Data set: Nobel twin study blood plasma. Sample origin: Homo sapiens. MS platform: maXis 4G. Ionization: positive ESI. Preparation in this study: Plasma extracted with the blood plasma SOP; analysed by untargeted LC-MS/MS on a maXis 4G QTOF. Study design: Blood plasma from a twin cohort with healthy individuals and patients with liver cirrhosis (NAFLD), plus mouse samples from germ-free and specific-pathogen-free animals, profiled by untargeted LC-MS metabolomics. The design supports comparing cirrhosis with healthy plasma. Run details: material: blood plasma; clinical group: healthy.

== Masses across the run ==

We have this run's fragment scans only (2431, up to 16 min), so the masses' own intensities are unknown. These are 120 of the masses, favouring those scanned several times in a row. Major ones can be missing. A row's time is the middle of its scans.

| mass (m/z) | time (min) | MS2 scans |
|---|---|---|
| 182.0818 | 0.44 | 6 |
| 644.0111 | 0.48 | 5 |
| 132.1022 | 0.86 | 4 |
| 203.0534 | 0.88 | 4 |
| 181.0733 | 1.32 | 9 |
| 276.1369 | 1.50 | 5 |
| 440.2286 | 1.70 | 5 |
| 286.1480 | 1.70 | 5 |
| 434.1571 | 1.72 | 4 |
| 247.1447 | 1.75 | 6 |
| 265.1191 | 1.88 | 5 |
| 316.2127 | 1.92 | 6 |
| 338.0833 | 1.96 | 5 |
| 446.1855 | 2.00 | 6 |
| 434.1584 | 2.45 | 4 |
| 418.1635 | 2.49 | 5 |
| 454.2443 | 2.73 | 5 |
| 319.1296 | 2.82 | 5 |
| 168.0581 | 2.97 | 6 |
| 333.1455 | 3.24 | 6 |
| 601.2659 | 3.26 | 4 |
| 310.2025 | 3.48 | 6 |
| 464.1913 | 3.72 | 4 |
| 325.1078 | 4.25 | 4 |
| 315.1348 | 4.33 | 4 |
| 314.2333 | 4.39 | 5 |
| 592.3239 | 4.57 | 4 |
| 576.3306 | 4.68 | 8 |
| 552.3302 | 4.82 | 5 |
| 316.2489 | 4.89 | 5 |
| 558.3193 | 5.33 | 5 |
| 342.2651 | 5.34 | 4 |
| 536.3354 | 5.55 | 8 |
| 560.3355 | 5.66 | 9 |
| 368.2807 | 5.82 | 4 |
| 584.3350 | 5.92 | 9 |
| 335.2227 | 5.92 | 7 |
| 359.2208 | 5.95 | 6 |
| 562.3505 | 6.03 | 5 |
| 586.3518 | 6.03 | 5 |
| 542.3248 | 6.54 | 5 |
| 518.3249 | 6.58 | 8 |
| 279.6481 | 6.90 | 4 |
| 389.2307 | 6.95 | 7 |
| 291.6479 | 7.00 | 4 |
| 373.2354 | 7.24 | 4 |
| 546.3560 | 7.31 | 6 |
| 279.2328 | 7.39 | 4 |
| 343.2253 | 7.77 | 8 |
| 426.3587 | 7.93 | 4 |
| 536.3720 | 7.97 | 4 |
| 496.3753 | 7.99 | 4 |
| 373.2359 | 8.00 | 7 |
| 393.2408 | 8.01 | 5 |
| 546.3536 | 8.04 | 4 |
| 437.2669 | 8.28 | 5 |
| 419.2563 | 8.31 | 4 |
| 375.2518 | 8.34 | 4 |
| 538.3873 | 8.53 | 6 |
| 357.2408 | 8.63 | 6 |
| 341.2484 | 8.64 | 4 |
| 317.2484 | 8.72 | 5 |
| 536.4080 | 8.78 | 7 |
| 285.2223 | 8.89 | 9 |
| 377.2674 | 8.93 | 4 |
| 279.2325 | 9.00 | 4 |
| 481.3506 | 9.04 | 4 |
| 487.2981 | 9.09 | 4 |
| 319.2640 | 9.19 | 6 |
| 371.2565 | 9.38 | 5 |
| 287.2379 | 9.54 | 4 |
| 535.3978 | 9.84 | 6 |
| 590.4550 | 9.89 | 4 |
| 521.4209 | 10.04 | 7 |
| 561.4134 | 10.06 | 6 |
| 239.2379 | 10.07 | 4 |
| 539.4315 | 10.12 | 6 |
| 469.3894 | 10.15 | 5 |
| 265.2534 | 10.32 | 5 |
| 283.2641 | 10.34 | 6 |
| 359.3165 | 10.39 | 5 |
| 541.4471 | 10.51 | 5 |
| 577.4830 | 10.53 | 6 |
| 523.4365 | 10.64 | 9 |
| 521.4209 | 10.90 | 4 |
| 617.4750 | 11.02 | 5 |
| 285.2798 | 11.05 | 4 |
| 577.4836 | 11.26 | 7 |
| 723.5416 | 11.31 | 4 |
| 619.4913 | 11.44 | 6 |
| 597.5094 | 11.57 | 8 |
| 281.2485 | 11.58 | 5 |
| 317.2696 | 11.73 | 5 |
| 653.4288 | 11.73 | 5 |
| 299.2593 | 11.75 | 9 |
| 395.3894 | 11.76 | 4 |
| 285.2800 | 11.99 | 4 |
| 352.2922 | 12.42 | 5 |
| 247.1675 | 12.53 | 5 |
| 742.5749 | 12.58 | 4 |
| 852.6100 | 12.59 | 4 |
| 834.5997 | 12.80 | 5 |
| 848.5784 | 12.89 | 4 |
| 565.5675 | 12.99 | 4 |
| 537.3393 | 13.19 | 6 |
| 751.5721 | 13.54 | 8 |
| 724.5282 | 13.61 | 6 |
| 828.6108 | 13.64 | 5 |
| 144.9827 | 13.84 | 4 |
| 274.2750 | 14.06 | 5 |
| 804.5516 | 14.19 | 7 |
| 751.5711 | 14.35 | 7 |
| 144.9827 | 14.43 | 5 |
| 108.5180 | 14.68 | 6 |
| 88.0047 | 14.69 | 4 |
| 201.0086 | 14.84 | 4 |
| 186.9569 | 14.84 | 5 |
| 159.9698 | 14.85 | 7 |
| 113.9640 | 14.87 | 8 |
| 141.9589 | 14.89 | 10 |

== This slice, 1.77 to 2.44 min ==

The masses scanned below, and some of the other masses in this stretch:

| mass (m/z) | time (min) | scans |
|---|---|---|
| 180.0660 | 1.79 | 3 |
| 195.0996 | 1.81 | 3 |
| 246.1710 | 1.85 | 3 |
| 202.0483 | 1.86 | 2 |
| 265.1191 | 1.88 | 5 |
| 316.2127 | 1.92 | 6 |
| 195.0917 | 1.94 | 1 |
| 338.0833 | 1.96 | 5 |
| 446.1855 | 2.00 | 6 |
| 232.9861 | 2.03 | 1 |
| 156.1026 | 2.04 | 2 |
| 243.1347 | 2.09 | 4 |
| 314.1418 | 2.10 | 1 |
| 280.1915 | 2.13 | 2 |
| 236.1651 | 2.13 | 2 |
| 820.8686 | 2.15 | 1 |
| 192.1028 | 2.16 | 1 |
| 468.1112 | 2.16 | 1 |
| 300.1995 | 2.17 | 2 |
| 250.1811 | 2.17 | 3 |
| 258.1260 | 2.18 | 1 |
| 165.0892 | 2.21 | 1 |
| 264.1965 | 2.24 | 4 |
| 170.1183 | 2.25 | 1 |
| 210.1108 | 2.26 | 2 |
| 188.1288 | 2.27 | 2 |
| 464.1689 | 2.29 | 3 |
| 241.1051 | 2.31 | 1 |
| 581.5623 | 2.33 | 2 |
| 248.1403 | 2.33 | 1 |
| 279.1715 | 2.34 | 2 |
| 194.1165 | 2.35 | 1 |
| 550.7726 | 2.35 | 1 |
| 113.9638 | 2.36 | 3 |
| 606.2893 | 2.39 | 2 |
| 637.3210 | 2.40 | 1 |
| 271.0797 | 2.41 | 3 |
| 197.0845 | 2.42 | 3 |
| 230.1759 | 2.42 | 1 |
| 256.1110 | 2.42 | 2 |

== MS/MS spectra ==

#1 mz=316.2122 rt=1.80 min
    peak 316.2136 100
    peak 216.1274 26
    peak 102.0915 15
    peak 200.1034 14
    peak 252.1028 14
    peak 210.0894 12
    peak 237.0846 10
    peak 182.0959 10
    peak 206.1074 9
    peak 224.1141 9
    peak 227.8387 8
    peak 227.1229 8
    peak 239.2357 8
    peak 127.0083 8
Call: Ion formula probably C16H30NO5+. This scan alone may not settle the call.

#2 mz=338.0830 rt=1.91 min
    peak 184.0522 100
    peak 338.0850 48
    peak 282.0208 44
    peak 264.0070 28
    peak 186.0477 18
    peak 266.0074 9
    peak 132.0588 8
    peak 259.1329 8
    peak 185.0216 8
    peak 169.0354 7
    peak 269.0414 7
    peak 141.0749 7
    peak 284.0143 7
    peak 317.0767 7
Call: C13H21ClNO5S+; most likely C13H20ClNO5S as [M+H]+. No structure assigned. Likely class: Organic sulfuric acids and derivatives.
Ranked candidates for C13H20ClNO5S [M+H]+:
0.20 CC(C)(C)NCCc1cc(Cl)c(OS(=O)(=O)O)c(CO)c1 (in silico)
0.80 none of these
Peak assignments:
338.0850 precursor
282.0208 C9H13ClNO5S+ (C4H8 lost)
185.0216 C5H10ClO5+ (C8H11NS lost)
184.0522 C9H11ClNO+ (C4H10O4S lost)

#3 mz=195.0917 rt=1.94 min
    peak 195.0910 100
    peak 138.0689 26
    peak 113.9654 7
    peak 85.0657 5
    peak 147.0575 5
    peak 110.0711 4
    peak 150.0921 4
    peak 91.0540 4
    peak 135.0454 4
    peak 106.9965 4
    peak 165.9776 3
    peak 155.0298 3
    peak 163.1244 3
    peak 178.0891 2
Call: By mass alone: 150.0921 C9H12NO+, 91.0540 C7H7+, 85.0657 C5H9O+. Commonly read as 91.0540 (benzyl or tropylium), though other structures fit.

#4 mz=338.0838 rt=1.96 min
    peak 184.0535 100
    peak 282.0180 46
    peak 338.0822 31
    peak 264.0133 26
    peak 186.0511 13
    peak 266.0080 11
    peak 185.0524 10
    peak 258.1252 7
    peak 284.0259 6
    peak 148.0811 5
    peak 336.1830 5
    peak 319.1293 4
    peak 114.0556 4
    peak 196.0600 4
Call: C13H21ClNO5S+; most likely C13H20ClNO5S as [M+H]+. No structure assigned.
Peak assignments:
338.0822 precursor
258.1252 C13H21ClNO2+ (SO3 lost)
196.0600 C9H10NO4+
186.0511 C12H10S+•
184.0535 C9H11ClNO+ (C4H10O4S lost)
114.0556 C5H8NO2+

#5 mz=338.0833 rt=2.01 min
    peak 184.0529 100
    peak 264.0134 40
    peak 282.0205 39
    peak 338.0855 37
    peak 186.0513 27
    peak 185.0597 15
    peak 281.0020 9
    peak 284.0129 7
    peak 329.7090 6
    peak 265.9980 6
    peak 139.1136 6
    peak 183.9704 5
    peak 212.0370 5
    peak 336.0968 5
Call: C13H21ClNO5S+; most likely C13H20ClNO5S as [M+H]+. No structure assigned. Likely class: Organic sulfuric acids and derivatives.
Peak assignments:
338.0855 precursor
282.0205 C9H13ClNO5S+ (C4H8 lost)
186.0513 C12H10S+•
185.0597 C12H9O2+
184.0529 C9H11ClNO+ (C4H10O4S lost)

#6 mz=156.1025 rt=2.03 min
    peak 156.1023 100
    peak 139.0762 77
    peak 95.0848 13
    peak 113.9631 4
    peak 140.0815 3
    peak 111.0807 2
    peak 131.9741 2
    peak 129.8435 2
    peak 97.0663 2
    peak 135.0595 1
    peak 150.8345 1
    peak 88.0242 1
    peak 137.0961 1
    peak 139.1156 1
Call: Ion formula C8H14NO2+; adduct and structure open. This scan alone may not settle the call.
Peak assignments:
156.1023 precursor
139.0762 C8H11O2+ (NH3 lost)
95.0848 C7H11+ (CH3NO2 lost)

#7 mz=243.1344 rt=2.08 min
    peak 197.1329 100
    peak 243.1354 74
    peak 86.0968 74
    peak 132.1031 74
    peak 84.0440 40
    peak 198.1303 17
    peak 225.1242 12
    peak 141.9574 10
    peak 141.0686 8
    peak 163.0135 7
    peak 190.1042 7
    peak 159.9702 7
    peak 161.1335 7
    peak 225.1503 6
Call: C11H19N2O4+; most likely C11H18N2O4 as [M+H]+. No structure assigned. This scan alone may not settle the call.
Ranked candidates for C11H18N2O4 [M+H]+:
0.20 Pyroglutamylleucine, CC(C)CC(NC(=O)C1CCC(=O)N1)C(=O)O
0.03 PyroglutamylIsoleucine, CCC(C)C(NC(=O)C1CCC(=O)N1)C(=O)O
0.03 CC=C(NC=O)C(=O)NC(CC(C)C)C(=O)O (in silico)
0.74 none of these
Peak assignments:
243.1354 precursor
225.1242 C11H17N2O3+ (H2O lost)
132.1031 C6H14NO2+ (C5H5NO2 lost)
86.0968 C5H12N+ (C6H7NO4 lost)
84.0440 C4H6NO+ (C7H13NO3 lost)

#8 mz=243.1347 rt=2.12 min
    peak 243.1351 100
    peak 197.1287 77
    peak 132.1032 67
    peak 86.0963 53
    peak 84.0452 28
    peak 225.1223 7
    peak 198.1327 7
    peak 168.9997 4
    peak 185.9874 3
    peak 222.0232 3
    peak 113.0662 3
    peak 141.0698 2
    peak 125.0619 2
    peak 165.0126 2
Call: C11H19N2O4+; most likely C11H18N2O4 as [M+H]+. No structure assigned.
Ranked candidates for C11H18N2O4 [M+H]+:
0.04 3-(5-butan-2-yl-3,6-dioxopiperazin-2-yl)propanoic acid, CCC(C)C1NC(=O)C(CCC(=O)O)NC1=O
0.04 PyroglutamylIsoleucine, CCC(C)C(NC(=O)C1CCC(=O)N1)C(=O)O
0.04 Pyroglutamylleucine, CC(C)CC(NC(=O)C1CCC(=O)N1)C(=O)O
0.88 none of these
Peak assignments:
243.1351 precursor
197.1287 C10H17N2O2+ (CH2O2 lost)
132.1032 C6H14NO2+ (C5H5NO2 lost)
86.0963 C5H12N+ (C6H7NO4 lost)
84.0452 C4H6NO+ (C7H13NO3 lost)

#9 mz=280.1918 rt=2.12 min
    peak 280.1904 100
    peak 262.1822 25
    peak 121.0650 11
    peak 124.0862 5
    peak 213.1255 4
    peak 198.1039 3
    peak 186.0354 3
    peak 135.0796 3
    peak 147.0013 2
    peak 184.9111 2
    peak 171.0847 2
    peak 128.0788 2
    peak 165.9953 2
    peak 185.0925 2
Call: C16H26NO3+; most likely C16H25NO3 as [M+H]+. No structure assigned.
Peak assignments:
280.1904 precursor
262.1822 C16H24NO2+ (H2O lost)
198.1039 C14H14O+•
121.0650 C8H9O+ (C8H17NO2 lost)

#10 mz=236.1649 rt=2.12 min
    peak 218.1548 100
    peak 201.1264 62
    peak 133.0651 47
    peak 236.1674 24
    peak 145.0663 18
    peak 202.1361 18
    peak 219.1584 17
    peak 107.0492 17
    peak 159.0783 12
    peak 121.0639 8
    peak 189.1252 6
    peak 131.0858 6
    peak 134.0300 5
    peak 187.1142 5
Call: Ion formula C14H22NO2+; adduct and structure open. This scan alone may not settle the call.
Ranked candidates for C14H21NO2 [M+H]+:
0.34 4-[2-amino-1-(1-hydroxycyclohexyl)ethyl]phenol, NCC(c1ccc(O)cc1)C1(O)CCCCC1
0.10 N,O-Didesmethyltramadol, CNCC1CCCCC1(O)c1cccc(O)c1
0.56 none of these
Peak assignments:
236.1674 precursor
218.1548 C14H20NO+ (H2O lost)
202.1361 C14H18O+•
133.0651 C9H9O+ (C5H13NO lost)
131.0858 C10H11+ (C4H11NO2 lost)
107.0492 C7H7O+ (C7H15NO lost)

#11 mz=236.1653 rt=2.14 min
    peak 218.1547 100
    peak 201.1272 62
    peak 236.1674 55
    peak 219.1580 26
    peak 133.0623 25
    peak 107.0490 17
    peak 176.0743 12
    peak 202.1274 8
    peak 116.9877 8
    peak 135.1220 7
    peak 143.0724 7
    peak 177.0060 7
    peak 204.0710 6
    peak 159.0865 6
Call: Neutral losses: H2O to 218.1547, H2O + NH3 to 201.1272. Candidate ion formulas, none certain: C14H22NO2+ 0.83. The first would be C14H21NO2 as [M+H]+. If C14H22NO2+: peaks explained: 218.1547 C14H20NO+, 201.1272 C14H17O+, 107.0490 C7H7O+. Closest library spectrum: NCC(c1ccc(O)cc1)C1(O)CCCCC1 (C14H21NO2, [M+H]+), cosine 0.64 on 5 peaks; too weak to name it.

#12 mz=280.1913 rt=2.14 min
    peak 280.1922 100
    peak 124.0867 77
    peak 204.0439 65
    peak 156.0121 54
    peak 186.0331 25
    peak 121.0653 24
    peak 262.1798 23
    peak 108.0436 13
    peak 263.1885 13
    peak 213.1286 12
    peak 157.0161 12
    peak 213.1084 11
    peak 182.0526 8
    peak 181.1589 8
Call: Ion formula probably C16H26NO3+.

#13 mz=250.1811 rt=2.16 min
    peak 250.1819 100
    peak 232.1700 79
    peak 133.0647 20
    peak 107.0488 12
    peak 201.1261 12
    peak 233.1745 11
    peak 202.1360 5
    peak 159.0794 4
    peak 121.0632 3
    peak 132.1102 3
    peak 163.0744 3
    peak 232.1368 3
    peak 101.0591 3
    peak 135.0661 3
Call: Likely N,O-Didesvenlafaxine, CNCC(c1ccc(O)cc1)C1(O)CCCCC1 (C15H23NO2, [M+H]+).
Ranked candidates for C15H23NO2 [M+H]+:
0.78 N,O-Didesvenlafaxine, CNCC(c1ccc(O)cc1)C1(O)CCCCC1
0.04 CNCC1(C)CCCCC1(O)c1cccc(O)c1
0.18 none of these
Peak assignments:
250.1819 precursor
232.1700 C15H22NO+ (H2O lost)
133.0647 C9H9O+ (C6H15NO lost)
107.0488 C7H7O+ (C8H17NO lost)

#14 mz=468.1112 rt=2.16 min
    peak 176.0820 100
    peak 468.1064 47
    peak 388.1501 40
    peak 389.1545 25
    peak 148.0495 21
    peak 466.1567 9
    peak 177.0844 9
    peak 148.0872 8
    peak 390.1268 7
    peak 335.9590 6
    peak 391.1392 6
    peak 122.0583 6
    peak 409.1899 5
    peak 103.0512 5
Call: C19H23ClN5O5S+; most likely C19H22ClN5O5S as [M+H]+. No structure assigned.
Ranked candidates for C19H22ClN5O5S [M+H]+:
0.11 O=c1n(CCCN2CCN(c3ccc(Cl)c(OS(=O)(=O)O)c3)CC2)nc2ccccn12 (in silico)
0.07 O=c1n(CCCN2CCN(c3ccc(OS(=O)(=O)O)c(Cl)c3)CC2)nc2ccccn12 (in silico)
0.82 none of these
Peak assignments:
468.1064 precursor
389.1545 C18H23N5O3S+•
176.0820 C9H10N3O+
148.0872 C8H10N3+
103.0512 C3H7N2O2+

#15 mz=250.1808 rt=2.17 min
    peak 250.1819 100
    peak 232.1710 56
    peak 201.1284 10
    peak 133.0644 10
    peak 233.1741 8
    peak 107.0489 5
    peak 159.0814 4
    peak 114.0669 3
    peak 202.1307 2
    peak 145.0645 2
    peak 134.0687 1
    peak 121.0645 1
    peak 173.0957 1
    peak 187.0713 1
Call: Putatively N,O-Didesvenlafaxine (C15H23NO2, [M+H]+): CNCC(c1ccc(O)cc1)C1(O)CCCCC1. Belongs to Organic oxygen compounds / Organooxygen compounds.
Peak assignments:
250.1819 precursor
232.1710 C15H22NO+ (H2O lost)
201.1284 C14H17O+
133.0644 C9H9O+ (C6H15NO lost)
107.0489 C7H7O+ (C8H17NO lost)

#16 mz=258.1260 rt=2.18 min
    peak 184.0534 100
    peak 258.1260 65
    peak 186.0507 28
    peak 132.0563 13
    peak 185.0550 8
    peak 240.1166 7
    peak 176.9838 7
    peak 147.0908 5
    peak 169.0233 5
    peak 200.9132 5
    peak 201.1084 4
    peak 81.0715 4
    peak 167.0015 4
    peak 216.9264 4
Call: Ion formula probably C13H21ClNO2+.
Peak assignments:
258.1260 precursor
240.1166 C13H19ClNO+ (H2O lost)
184.0534 C9H11ClNO+ (C4H10O lost)

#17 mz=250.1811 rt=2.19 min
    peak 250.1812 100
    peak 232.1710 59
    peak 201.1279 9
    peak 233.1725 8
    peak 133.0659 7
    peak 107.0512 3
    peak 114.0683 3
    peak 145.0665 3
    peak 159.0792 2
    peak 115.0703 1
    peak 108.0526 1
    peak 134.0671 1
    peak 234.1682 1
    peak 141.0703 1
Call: [M+H]+, C15H23NO2, c1(C(CNC)C2(O)CCCCC2)ccc(O)cc1, N,O-Didesvenlafaxine [level 2]. Compound class: Organic oxygen compounds > Organooxygen compounds.
Peak assignments:
250.1812 precursor
232.1710 C15H22NO+ (H2O lost)
201.1279 C14H17O+
133.0659 C9H9O+ (C6H15NO lost)

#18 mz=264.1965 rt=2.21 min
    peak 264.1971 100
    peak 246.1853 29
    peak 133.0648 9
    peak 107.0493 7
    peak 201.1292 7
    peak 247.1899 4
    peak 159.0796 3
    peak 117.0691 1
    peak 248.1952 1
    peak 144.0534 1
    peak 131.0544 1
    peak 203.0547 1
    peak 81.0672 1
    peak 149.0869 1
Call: C16H26NO2+; most likely C16H25NO2 as [M+H]+. No structure assigned. This scan alone may not settle the call.
Ranked candidates for C16H25NO2 [M+H]+:
0.31 Tramadol, COc1cccc(C2(O)CCCCC2CN(C)C)c1
0.69 none of these
Peak assignments:
264.1971 precursor
246.1853 C16H24NO+ (H2O lost)
133.0648 C9H9O+ (C7H17NO lost)
107.0493 C7H7O+ (C9H19NO lost)

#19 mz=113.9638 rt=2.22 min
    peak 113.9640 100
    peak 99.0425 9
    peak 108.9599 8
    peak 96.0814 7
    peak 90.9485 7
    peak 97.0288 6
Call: Reads as iron adduct ion (FeC2H4NO+). This scan alone may not settle the call.

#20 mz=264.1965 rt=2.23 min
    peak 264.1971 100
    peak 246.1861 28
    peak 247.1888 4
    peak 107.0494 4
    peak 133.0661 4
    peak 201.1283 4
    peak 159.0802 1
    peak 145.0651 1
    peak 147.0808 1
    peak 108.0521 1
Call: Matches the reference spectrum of Desvenlafaxine. Formula C16H25NO2, ion [M+H]+, structure CN(C)CC(c1ccc(O)cc1)C1(O)CCCCC1. Compound class: Organic oxygen compounds / Organooxygen compounds.
Peak assignments:
264.1971 precursor
246.1861 C16H24NO+ (H2O lost)
201.1283 C14H17O+
147.0808 C10H11O+ (C6H15NO lost)
145.0651 C10H9O+
133.0661 C9H9O+ (C7H17NO lost)

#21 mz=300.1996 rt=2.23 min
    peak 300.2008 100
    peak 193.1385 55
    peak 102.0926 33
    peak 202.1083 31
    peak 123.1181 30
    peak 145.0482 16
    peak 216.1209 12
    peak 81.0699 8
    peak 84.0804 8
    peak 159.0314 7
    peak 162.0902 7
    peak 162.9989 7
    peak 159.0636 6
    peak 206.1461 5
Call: By mass alone: 123.1181 C9H15+, 84.0804 C5H10N+, 81.0699 C6H9+.

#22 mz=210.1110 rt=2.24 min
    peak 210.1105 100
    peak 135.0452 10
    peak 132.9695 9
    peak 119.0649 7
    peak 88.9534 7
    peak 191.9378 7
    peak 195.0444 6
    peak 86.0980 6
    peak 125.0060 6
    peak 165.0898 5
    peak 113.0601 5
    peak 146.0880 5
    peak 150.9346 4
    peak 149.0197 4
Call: Ion formula probably C9H17NNaO3+. This scan alone may not settle the call.

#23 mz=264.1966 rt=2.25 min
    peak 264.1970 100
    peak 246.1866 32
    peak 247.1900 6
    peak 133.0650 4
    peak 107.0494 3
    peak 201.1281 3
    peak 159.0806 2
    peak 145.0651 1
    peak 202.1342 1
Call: Neutral formula C16H25NO2 ([M+H]+); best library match Desvenlafaxine, SMILES CN(C)CC(c1ccc(O)cc1)C1(O)CCCCC1. Compound class: Organic oxygen compounds > Organooxygen compounds.
Peak assignments:
264.1970 precursor
246.1866 C16H24NO+ (H2O lost)
201.1281 C14H17O+
145.0651 C10H9O+
133.0650 C9H9O+ (C7H17NO lost)

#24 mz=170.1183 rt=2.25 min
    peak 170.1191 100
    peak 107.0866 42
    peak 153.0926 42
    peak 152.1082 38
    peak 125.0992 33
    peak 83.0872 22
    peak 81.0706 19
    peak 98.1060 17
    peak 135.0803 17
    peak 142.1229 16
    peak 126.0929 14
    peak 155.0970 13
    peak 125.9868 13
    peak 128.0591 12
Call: Ion formula C9H16NO2+; adduct and structure open.

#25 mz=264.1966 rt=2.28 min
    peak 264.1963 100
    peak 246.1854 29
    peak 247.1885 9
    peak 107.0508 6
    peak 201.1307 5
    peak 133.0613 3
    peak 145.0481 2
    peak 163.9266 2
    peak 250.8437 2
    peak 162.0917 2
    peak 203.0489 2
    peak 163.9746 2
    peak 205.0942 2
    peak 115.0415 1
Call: Ion formula C16H26NO2+; adduct and structure open.
Peak assignments:
264.1963 precursor
246.1854 C16H24NO+ (H2O lost)
162.0917 C10H12NO+ (C6H14O lost)

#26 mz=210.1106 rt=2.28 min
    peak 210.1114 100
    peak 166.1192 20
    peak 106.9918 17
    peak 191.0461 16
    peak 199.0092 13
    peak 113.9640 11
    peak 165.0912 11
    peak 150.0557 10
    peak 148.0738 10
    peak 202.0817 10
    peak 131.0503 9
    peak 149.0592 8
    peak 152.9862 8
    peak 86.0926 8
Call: Ion formula probably C9H17NNaO3+. This scan alone may not settle the call.

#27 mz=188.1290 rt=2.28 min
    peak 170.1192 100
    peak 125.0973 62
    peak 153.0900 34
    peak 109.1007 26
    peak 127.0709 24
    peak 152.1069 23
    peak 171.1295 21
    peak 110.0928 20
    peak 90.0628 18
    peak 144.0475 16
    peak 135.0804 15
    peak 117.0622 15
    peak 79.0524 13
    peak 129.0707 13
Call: C9H18NO3+; most likely C9H17NO3 as [M+H]+. No structure assigned.

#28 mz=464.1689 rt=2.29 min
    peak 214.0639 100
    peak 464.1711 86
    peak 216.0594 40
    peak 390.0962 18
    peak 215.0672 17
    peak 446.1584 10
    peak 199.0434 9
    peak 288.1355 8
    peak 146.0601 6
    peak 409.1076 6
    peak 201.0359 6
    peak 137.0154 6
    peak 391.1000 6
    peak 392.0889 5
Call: Neutral losses: H2O to 446.1584. Candidate ion formulas, none certain: C24H25F3NO5+ 0.19.

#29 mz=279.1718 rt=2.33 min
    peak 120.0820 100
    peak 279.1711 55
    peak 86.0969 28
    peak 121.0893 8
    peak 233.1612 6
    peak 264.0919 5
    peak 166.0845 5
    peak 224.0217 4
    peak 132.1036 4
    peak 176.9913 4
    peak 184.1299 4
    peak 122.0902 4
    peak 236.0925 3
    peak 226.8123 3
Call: Ion formula probably C15H23N2O3+. This scan alone may not settle the call.
Peak assignments:
279.1711 precursor
120.0820 C8H10N+ (C7H13NO3 lost)
86.0969 C5H12N+ (C10H11NO3 lost)

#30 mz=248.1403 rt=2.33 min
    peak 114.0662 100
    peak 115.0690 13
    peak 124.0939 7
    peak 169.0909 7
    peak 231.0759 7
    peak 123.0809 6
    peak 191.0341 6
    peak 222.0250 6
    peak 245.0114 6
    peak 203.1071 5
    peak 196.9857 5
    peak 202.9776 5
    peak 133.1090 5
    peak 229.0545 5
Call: Ion formula probably C13H18N3O2+.
Peak assignments:
123.0809 C8H11O+ (C5H7N3O lost)
114.0662 C4H8N3O+ (C9H10O lost)

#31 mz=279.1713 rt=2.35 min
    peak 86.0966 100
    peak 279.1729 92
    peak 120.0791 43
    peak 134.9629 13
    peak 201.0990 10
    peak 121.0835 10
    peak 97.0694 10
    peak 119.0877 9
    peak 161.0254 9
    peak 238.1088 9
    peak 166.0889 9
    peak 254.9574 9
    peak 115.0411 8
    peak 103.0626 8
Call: C15H23N2O3+; most likely C15H22N2O3 as [M+H]+. No structure assigned.
Peak assignments:
279.1729 precursor
86.0966 C5H12N+ (C10H11NO3 lost)

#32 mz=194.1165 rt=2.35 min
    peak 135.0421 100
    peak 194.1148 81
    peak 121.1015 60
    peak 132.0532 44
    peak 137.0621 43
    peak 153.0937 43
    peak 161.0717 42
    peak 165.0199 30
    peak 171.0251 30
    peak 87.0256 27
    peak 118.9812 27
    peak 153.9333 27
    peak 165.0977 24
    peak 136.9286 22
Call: Neutral losses: C3H9N to 135.0421. By mass alone: 121.1015 C9H13+.

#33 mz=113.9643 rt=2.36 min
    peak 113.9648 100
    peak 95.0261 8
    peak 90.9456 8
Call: Reads as iron adduct ion (FeC2H4NO+). This scan alone may not settle the call.

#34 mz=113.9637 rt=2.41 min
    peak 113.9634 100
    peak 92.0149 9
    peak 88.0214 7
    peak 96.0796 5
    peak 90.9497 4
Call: Reads as iron adduct ion (FeC2H4NO+). This scan alone may not settle the call.

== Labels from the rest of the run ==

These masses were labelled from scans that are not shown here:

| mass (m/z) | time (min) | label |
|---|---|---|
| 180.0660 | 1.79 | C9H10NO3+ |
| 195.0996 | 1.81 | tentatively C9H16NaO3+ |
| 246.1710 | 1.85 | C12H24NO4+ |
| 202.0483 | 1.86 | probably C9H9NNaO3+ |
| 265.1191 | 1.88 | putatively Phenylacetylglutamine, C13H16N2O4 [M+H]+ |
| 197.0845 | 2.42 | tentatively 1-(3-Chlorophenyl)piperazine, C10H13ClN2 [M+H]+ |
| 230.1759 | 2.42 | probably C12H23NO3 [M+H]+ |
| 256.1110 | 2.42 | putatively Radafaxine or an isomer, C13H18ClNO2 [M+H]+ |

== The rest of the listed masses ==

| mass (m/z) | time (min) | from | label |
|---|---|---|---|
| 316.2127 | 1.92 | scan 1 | tentatively C16H30NO5+ |
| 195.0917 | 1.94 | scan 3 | no label |
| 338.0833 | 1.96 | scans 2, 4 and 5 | probably C13H20ClNO5S [M+H]+ |
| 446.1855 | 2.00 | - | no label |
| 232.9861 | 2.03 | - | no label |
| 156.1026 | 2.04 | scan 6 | probably C8H14NO2+ |
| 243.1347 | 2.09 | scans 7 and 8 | probably C11H18N2O4 [M+H]+ |
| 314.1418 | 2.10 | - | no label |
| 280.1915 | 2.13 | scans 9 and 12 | probably C16H25NO3 [M+H]+ |
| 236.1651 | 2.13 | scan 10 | probably C14H22NO2+ |
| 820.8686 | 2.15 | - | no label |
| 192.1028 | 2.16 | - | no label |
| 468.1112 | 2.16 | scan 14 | probably C19H22ClN5O5S [M+H]+ |
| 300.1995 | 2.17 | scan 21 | no label |
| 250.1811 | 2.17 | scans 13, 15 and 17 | likely N,O-Didesvenlafaxine, C15H23NO2 [M+H]+ |
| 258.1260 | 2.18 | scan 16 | tentatively C13H21ClNO2+ |
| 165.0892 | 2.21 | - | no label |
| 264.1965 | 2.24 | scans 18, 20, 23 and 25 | putatively Desvenlafaxine, C16H25NO2 [M+H]+ |
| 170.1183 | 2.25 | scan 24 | probably C9H16NO2+ |
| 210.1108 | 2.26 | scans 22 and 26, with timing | probably [M+Na]+ of the molecule that gives 188.1288 (C9H17NO3) |
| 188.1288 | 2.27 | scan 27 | probably C9H17NO3 [M+H]+ |
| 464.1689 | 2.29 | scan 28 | no label |
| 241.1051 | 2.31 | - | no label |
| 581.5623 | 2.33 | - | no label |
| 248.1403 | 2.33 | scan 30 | tentatively C13H18N3O2+ |
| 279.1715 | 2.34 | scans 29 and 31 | probably C15H22N2O3 [M+H]+ |
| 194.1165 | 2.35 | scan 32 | no label |
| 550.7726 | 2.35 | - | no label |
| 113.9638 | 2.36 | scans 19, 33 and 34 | probably an iron adduct ion |
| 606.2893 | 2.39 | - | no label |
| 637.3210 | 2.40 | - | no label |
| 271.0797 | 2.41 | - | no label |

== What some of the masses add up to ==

- At 2.27 min, 2 masses probably come from one molecule, C9H17NO3: 188.1288 [M+H]+ and 210.1108 [M+Na]+.